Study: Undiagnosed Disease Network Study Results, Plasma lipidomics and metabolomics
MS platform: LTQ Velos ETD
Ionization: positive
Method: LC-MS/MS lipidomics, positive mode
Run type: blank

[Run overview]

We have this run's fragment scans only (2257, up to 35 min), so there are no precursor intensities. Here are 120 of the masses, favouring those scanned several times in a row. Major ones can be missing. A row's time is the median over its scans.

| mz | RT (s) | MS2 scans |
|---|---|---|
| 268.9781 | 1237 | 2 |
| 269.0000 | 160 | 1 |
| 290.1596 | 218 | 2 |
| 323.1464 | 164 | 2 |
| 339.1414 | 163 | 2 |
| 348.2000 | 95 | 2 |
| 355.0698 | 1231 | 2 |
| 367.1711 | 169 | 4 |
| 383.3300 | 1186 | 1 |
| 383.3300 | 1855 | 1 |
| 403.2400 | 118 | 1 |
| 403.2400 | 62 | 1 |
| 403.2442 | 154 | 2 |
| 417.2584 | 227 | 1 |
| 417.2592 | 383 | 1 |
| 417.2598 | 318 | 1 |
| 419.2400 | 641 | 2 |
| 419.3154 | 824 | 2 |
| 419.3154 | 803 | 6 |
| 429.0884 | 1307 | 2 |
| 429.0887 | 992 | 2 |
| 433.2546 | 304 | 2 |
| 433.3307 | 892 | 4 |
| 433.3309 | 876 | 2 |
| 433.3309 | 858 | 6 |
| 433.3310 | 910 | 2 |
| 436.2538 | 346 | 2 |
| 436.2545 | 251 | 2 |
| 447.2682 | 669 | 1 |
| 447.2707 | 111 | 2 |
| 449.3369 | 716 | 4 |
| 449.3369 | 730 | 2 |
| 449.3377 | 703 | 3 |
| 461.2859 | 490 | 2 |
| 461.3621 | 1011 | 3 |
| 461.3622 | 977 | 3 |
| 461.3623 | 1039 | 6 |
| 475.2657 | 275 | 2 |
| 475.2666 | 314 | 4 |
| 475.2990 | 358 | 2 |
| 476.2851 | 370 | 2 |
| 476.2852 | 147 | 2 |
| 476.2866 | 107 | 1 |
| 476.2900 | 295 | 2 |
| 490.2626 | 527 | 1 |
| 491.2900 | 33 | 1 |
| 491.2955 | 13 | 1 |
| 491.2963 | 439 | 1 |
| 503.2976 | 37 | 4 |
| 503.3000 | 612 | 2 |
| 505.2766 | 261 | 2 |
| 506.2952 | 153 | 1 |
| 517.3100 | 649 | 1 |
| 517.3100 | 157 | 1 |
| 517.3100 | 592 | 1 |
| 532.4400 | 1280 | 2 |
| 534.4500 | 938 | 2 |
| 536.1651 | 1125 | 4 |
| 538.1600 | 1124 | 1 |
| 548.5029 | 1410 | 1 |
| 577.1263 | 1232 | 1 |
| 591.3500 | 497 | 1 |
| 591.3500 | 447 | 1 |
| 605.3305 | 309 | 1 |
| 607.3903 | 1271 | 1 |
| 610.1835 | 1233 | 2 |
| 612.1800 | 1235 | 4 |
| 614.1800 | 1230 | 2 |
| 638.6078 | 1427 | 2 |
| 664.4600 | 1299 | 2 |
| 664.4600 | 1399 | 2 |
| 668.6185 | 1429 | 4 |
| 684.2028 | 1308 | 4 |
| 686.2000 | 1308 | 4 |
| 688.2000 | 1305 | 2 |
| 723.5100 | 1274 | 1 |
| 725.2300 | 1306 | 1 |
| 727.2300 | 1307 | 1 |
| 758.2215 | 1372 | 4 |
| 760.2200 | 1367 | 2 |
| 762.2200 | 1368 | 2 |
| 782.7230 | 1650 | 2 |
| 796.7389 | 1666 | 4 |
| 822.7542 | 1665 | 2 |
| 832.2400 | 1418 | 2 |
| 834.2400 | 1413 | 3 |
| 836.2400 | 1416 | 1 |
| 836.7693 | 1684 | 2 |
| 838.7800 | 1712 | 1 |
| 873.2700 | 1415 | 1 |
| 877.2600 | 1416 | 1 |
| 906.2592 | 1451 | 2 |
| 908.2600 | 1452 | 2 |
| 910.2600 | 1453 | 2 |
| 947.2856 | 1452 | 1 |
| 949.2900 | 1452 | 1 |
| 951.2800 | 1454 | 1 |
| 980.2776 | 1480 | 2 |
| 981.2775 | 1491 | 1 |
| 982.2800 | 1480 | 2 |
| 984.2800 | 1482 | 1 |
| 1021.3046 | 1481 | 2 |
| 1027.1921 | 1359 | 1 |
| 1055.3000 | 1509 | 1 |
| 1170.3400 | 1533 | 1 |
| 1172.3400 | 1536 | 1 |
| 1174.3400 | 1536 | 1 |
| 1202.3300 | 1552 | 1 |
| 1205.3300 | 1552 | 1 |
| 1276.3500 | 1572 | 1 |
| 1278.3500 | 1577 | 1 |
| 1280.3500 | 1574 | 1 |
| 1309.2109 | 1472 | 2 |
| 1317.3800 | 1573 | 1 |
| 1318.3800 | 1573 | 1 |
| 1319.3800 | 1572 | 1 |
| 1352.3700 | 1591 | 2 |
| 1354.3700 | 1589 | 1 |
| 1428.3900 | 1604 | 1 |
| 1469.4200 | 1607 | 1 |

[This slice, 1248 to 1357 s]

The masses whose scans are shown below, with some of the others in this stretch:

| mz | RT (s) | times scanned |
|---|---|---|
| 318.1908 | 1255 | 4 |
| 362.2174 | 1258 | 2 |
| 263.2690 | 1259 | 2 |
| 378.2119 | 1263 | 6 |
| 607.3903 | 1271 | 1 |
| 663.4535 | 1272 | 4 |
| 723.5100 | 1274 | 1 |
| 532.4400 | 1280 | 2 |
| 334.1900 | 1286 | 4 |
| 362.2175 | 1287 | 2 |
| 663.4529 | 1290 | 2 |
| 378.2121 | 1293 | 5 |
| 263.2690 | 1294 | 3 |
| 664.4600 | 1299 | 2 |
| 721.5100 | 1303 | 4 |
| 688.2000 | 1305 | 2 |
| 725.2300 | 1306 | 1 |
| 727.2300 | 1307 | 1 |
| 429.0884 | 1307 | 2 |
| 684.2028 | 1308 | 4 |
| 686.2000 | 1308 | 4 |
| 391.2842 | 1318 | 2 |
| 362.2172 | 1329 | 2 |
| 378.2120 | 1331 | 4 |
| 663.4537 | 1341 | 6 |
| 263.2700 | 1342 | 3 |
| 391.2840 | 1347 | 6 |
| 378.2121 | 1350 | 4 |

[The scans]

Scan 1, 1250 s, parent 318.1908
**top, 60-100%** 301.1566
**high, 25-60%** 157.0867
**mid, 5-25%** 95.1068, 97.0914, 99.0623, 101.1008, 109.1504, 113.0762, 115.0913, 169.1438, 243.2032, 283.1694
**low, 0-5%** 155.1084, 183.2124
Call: The ion is C15H28NO6+. This scan alone may not settle the call. Some main peaks are unassigned, so the spectrum may be mixed.

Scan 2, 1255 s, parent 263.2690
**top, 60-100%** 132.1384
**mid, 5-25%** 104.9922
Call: Ion formula probably C14H35N2O2+. (p = 0.74).
Fragment ions: 132.1384 = C7H18NO+

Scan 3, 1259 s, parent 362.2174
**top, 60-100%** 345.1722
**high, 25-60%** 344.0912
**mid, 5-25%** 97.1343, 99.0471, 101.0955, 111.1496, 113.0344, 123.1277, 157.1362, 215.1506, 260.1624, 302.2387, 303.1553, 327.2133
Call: The ion is C17H32NO7+. This scan alone may not settle the call.

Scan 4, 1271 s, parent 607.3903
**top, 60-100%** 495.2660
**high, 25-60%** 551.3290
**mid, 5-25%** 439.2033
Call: Ion C38H56O4P+, likely [M+H]+ of C38H55O4P; structure open. (p = 0.88).
Fragment ions: 551.3290 = C34H48O4P+ (loss of C4H8); 495.2660 = C30H40O4P+; 439.2033 = C26H32O4P+
Ranked candidates for C38H55O4P [M+H]+: 0.16 CC(C)(C)c1ccc(OP(=O)(Oc2ccc(C(C)(C)C)cc2C(C)(C)C)Oc2ccc(C(C)(C)C)cc2C(C)(C)C)cc1 (in silico); 0.04 (2-tert-butylphenyl) bis(2,4-ditert-butylphenyl) phosphate, CC(C)(C)c1ccc(OP(=O)(Oc2ccccc2C(C)(C)C)Oc2ccc(C(C)(C)C)cc2C(C)(C)C)c(C(C)(C)C)c1; 0.80 none of these

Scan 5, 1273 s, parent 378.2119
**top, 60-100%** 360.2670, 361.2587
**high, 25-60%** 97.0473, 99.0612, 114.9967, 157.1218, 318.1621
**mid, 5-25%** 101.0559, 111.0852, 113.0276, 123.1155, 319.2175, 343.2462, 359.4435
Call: Small ions: 157.1218 C9H17O2+.

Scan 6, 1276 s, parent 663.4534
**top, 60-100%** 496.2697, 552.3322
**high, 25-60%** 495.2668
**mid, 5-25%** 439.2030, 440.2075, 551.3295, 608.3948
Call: [M+H]+ of C42H63O4P, probably Tris(2,4-di-tert-butylphenyl)phosphate, CC(C)(C)c1ccc(OP(=O)(Oc2ccc(C(C)(C)C)cc2C(C)(C)C)Oc2ccc(C(C)(C)C)cc2C(C)(C)C)c(C(C)(C)C)c1.

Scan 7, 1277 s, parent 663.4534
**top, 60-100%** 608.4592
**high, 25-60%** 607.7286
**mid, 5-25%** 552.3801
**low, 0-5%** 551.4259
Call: The ion is C42H64O4P+. This scan alone may not settle the call. Some main peaks are unassigned, so the spectrum may be mixed.

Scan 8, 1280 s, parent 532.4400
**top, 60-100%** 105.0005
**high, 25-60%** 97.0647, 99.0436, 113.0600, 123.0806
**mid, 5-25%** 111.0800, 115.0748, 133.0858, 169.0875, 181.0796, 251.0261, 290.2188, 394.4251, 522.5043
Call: Small ions: 133.0858 C6H13O3+, 123.0806 C8H11O+, 113.0600 C6H9O2+, 111.0800 C7H11O+, 99.0436 C5H7O2+, 97.0647 C6H9O+. Tentative formulas, best first: C30H62NO4S+, score 0.29.

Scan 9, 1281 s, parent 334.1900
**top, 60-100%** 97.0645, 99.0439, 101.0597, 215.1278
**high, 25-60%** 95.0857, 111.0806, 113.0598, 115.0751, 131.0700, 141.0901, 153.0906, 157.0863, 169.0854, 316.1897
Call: Small ions: 157.0863 C8H13O3+, 131.0700 C6H11O3+, 115.0751 C6H11O2+, 113.0598 C6H9O2+, 111.0806 C7H11O+, 101.0597 C5H9O2+, 99.0439 C5H7O2+, 97.0645 C6H9O+, 95.0857 C7H11+.

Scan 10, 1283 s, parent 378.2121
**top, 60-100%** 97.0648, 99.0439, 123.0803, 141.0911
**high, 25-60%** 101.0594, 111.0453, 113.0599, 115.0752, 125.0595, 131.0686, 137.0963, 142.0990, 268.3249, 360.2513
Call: Ion formula probably C17H32NO8+. This spectrum alone may not be enough to confirm it. (p = 0.63).
Fragment ions: 141.0911 = C8H13O2+; 137.0963 = C9H13O+; 125.0595 = C7H9O2+; 123.0803 = C8H11O+; 115.0752 = C6H11O2+; 113.0599 = C6H9O2+; 101.0594 = C5H9O2+; 99.0439 = C5H7O2+; 97.0648 = C6H9O+

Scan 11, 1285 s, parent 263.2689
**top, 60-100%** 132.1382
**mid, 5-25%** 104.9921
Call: Ion formula probably C14H35N2O2+. (p = 0.74).
Fragment ions: 132.1382 = C7H18NO+

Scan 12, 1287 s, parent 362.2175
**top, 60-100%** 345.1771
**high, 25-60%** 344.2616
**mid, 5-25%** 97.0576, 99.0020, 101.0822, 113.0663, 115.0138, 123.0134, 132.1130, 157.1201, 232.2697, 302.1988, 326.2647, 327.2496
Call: The ion is C17H32NO7+. This scan alone may not settle the call.

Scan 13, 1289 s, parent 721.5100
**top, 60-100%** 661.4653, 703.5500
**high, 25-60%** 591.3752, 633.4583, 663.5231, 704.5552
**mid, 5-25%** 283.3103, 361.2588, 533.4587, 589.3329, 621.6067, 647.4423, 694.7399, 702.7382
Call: Ion formula probably C38H73O12+. This scan alone may not settle the call.

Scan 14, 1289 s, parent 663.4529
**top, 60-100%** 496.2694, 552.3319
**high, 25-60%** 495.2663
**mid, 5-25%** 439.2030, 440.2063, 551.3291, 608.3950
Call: [M+H]+ of C42H63O4P, probably Tris(2,4-di-tert-butylphenyl)phosphate, CC(C)(C)c1ccc(OP(=O)(Oc2ccc(C(C)(C)C)cc2C(C)(C)C)Oc2ccc(C(C)(C)C)cc2C(C)(C)C)c(C(C)(C)C)c1.

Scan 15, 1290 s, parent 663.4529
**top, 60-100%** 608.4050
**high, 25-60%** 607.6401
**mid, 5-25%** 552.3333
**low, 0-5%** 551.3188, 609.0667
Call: The ion is C42H64O4P+. This scan alone may not settle the call.

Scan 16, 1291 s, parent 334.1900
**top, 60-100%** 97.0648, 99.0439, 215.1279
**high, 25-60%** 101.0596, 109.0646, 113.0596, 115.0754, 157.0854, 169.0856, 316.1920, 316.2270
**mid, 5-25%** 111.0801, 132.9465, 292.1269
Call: Small ions: 157.0854 C8H13O3+, 115.0754 C6H11O2+, 113.0596 C6H9O2+, 111.0801 C7H11O+, 109.0646 C7H9O+, 101.0596 C5H9O2+, 99.0439 C5H7O2+, 97.0648 C6H9O+.

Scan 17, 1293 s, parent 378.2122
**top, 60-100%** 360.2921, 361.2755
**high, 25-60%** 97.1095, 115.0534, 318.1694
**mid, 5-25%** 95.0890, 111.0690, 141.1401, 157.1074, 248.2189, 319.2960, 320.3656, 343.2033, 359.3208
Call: Ion formula probably C17H32NO8+. This scan alone may not settle the call.

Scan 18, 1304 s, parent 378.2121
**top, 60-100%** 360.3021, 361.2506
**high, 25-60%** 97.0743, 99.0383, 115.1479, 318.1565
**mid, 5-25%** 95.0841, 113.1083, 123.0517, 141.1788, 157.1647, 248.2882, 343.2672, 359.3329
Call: Ion formula probably C17H32NO8+. This scan alone may not settle the call.

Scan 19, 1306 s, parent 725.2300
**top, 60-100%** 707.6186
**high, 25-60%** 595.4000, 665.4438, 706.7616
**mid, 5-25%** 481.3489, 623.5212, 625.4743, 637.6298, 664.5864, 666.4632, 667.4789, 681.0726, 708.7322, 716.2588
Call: Ion formula probably C33H41O18+. This scan alone may not settle the call.

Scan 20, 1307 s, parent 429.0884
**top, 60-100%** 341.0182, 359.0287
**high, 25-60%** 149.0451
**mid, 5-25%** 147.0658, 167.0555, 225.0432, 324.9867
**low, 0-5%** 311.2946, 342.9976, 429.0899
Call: Reads as siloxane background ion. (p = 0.95)

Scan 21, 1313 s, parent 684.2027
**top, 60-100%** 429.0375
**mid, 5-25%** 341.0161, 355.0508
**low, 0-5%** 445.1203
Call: Reads as siloxane background ion. This scan alone may not settle the call. (p = 0.93)

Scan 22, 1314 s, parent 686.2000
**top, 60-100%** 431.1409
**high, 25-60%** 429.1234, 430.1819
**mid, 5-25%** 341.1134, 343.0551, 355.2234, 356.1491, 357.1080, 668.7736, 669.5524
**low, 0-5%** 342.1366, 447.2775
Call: Reads as siloxane background ion. This scan alone may not settle the call. (p = 0.93)

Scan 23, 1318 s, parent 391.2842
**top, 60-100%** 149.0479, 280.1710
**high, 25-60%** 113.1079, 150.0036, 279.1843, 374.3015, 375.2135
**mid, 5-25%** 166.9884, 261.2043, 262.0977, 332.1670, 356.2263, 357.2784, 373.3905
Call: Ion formula probably C24H39O4+. This scan alone may not settle the call. Some main peaks are unassigned, so the spectrum may be mixed.

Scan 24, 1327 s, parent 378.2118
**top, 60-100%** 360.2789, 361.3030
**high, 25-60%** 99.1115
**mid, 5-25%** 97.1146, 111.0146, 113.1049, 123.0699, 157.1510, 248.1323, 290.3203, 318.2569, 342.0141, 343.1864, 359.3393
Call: Ion formula probably C17H32NO8+. This scan alone may not settle the call.

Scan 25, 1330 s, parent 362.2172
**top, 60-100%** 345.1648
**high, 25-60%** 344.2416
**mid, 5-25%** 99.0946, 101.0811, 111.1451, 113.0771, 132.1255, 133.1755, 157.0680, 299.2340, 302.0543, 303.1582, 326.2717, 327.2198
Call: The ion is C17H32NO7+. This scan alone may not settle the call.

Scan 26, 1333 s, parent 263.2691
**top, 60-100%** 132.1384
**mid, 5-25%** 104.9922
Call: Ion formula probably C14H35N2O2+. (p = 0.74).
Fragment ions: 132.1384 = C7H18NO+

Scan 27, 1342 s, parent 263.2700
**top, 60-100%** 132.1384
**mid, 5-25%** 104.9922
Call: Ion formula probably C14H35N2O2+. (p = 0.74).
Fragment ions: 132.1384 = C7H18NO+

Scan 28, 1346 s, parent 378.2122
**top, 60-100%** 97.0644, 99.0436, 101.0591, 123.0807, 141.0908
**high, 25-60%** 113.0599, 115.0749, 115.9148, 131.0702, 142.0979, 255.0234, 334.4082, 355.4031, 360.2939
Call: Ion formula probably C17H32NO8+. This spectrum alone may not be enough to confirm it. (p = 0.57).
Fragment ions: 141.0908 = C8H13O2+; 131.0702 = C6H11O3+; 123.0807 = C8H11O+; 115.0749 = C6H11O2+; 113.0599 = C6H9O2+; 101.0591 = C5H9O2+; 99.0436 = C5H7O2+; 97.0644 = C6H9O+

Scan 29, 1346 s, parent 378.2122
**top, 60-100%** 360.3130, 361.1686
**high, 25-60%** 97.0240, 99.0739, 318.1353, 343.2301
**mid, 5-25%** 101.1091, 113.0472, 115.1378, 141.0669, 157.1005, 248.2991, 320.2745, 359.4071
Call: No confident match or formula.

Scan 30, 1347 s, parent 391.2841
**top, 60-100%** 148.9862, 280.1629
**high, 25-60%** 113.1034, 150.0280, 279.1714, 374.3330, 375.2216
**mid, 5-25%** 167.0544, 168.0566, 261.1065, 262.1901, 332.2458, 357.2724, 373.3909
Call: Ion formula probably C24H39O4+. This scan alone may not settle the call. Some main peaks are unassigned, so the spectrum may be mixed.

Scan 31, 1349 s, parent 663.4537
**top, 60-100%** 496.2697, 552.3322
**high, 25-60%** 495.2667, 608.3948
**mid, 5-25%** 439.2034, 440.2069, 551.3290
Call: [M+H]+ of C42H63O4P, probably Tris(2,4-di-tert-butylphenyl)phosphate, CC(C)(C)c1ccc(OP(=O)(Oc2ccc(C(C)(C)C)cc2C(C)(C)C)Oc2ccc(C(C)(C)C)cc2C(C)(C)C)c(C(C)(C)C)c1.

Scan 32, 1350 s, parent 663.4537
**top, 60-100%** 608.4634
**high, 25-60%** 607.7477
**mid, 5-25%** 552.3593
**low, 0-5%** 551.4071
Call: The ion is C42H64O4P+. This scan alone may not settle the call. Some main peaks are unassigned, so the spectrum may be mixed.

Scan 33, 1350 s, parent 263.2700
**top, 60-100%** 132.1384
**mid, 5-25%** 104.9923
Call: Ion formula probably C14H35N2O2+. (p = 0.74).
Fragment ions: 132.1384 = C7H18NO+

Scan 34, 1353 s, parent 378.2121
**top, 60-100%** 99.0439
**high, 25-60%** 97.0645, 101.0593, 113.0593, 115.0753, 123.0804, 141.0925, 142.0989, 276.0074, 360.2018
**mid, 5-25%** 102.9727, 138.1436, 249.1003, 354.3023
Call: Ion formula probably C17H32NO8+. This scan alone may not settle the call. (p = 0.77).
Fragment ions: 360.2018 = C17H30NO7+ (loss of H2O); 123.0804 = C8H11O+; 115.0753 = C6H11O2+; 113.0593 = C6H9O2+; 101.0593 = C5H9O2+; 99.0439 = C5H7O2+; 97.0645 = C6H9O+

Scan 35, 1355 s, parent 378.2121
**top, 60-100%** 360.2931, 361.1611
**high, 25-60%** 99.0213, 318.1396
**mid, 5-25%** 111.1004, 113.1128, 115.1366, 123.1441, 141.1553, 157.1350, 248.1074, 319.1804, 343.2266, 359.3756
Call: Ion formula probably C17H32NO8+. This scan alone may not settle the call.

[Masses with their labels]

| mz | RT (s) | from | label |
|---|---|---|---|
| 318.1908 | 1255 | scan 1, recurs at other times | probably C15H28NO6+ (the spectrum may be mixed) (perhaps background, or a peak's tail) |
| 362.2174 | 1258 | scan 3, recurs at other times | probably C17H32NO7+ (perhaps background, or a peak's tail) |
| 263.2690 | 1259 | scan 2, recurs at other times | tentatively C14H35N2O2+ (perhaps background, or a peak's tail) |
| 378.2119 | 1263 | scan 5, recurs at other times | unlabelled (perhaps background, or a peak's tail) |
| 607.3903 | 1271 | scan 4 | probably C38H55O4P [M+H]+ |
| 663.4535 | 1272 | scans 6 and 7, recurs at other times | likely Tris(2,4-di-tert-butylphenyl)phosphate, C42H63O4P [M+H]+, usually a lab contaminant (perhaps background, or a peak's tail) |
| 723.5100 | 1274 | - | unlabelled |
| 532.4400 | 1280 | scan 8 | unlabelled |
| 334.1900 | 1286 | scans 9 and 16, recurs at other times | unlabelled (perhaps background, or a peak's tail) |
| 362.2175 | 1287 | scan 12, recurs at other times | probably C17H32NO7+ (perhaps background, or a peak's tail) |
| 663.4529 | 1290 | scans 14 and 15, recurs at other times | likely Tris(2,4-di-tert-butylphenyl)phosphate, C42H63O4P [M+H]+, usually a lab contaminant (perhaps background, or a peak's tail) |
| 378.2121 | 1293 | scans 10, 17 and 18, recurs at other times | tentatively C17H32NO8+ (perhaps background, or a peak's tail) |
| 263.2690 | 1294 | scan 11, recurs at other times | tentatively C14H35N2O2+ (perhaps background, or a peak's tail) |
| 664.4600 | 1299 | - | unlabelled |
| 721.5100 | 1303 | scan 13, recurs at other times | tentatively C38H73O12+ (perhaps background, or a peak's tail) |
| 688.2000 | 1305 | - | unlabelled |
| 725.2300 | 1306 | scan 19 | tentatively C33H41O18+ |
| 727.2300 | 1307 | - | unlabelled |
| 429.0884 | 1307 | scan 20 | probably a siloxane background ion |
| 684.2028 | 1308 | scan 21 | probably a siloxane background ion |
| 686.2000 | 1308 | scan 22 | probably a siloxane background ion |
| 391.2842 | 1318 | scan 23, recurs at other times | tentatively C24H39O4+ (the spectrum may be mixed) (perhaps background, or a peak's tail) |
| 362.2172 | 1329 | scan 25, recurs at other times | probably C17H32NO7+ (perhaps background, or a peak's tail) |
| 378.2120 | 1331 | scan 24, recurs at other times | tentatively C17H32NO8+ (perhaps background, or a peak's tail) |
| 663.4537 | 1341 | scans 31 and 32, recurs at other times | likely Tris(2,4-di-tert-butylphenyl)phosphate, C42H63O4P [M+H]+, usually a lab contaminant (perhaps background, or a peak's tail) |
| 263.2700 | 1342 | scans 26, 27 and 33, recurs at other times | tentatively C14H35N2O2+ (perhaps background, or a peak's tail) |
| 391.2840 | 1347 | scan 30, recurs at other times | tentatively C24H39O4+ (the spectrum may be mixed) (perhaps background, or a peak's tail) |
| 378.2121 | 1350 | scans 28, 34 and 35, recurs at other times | tentatively C17H32NO8+ (perhaps background, or a peak's tail) |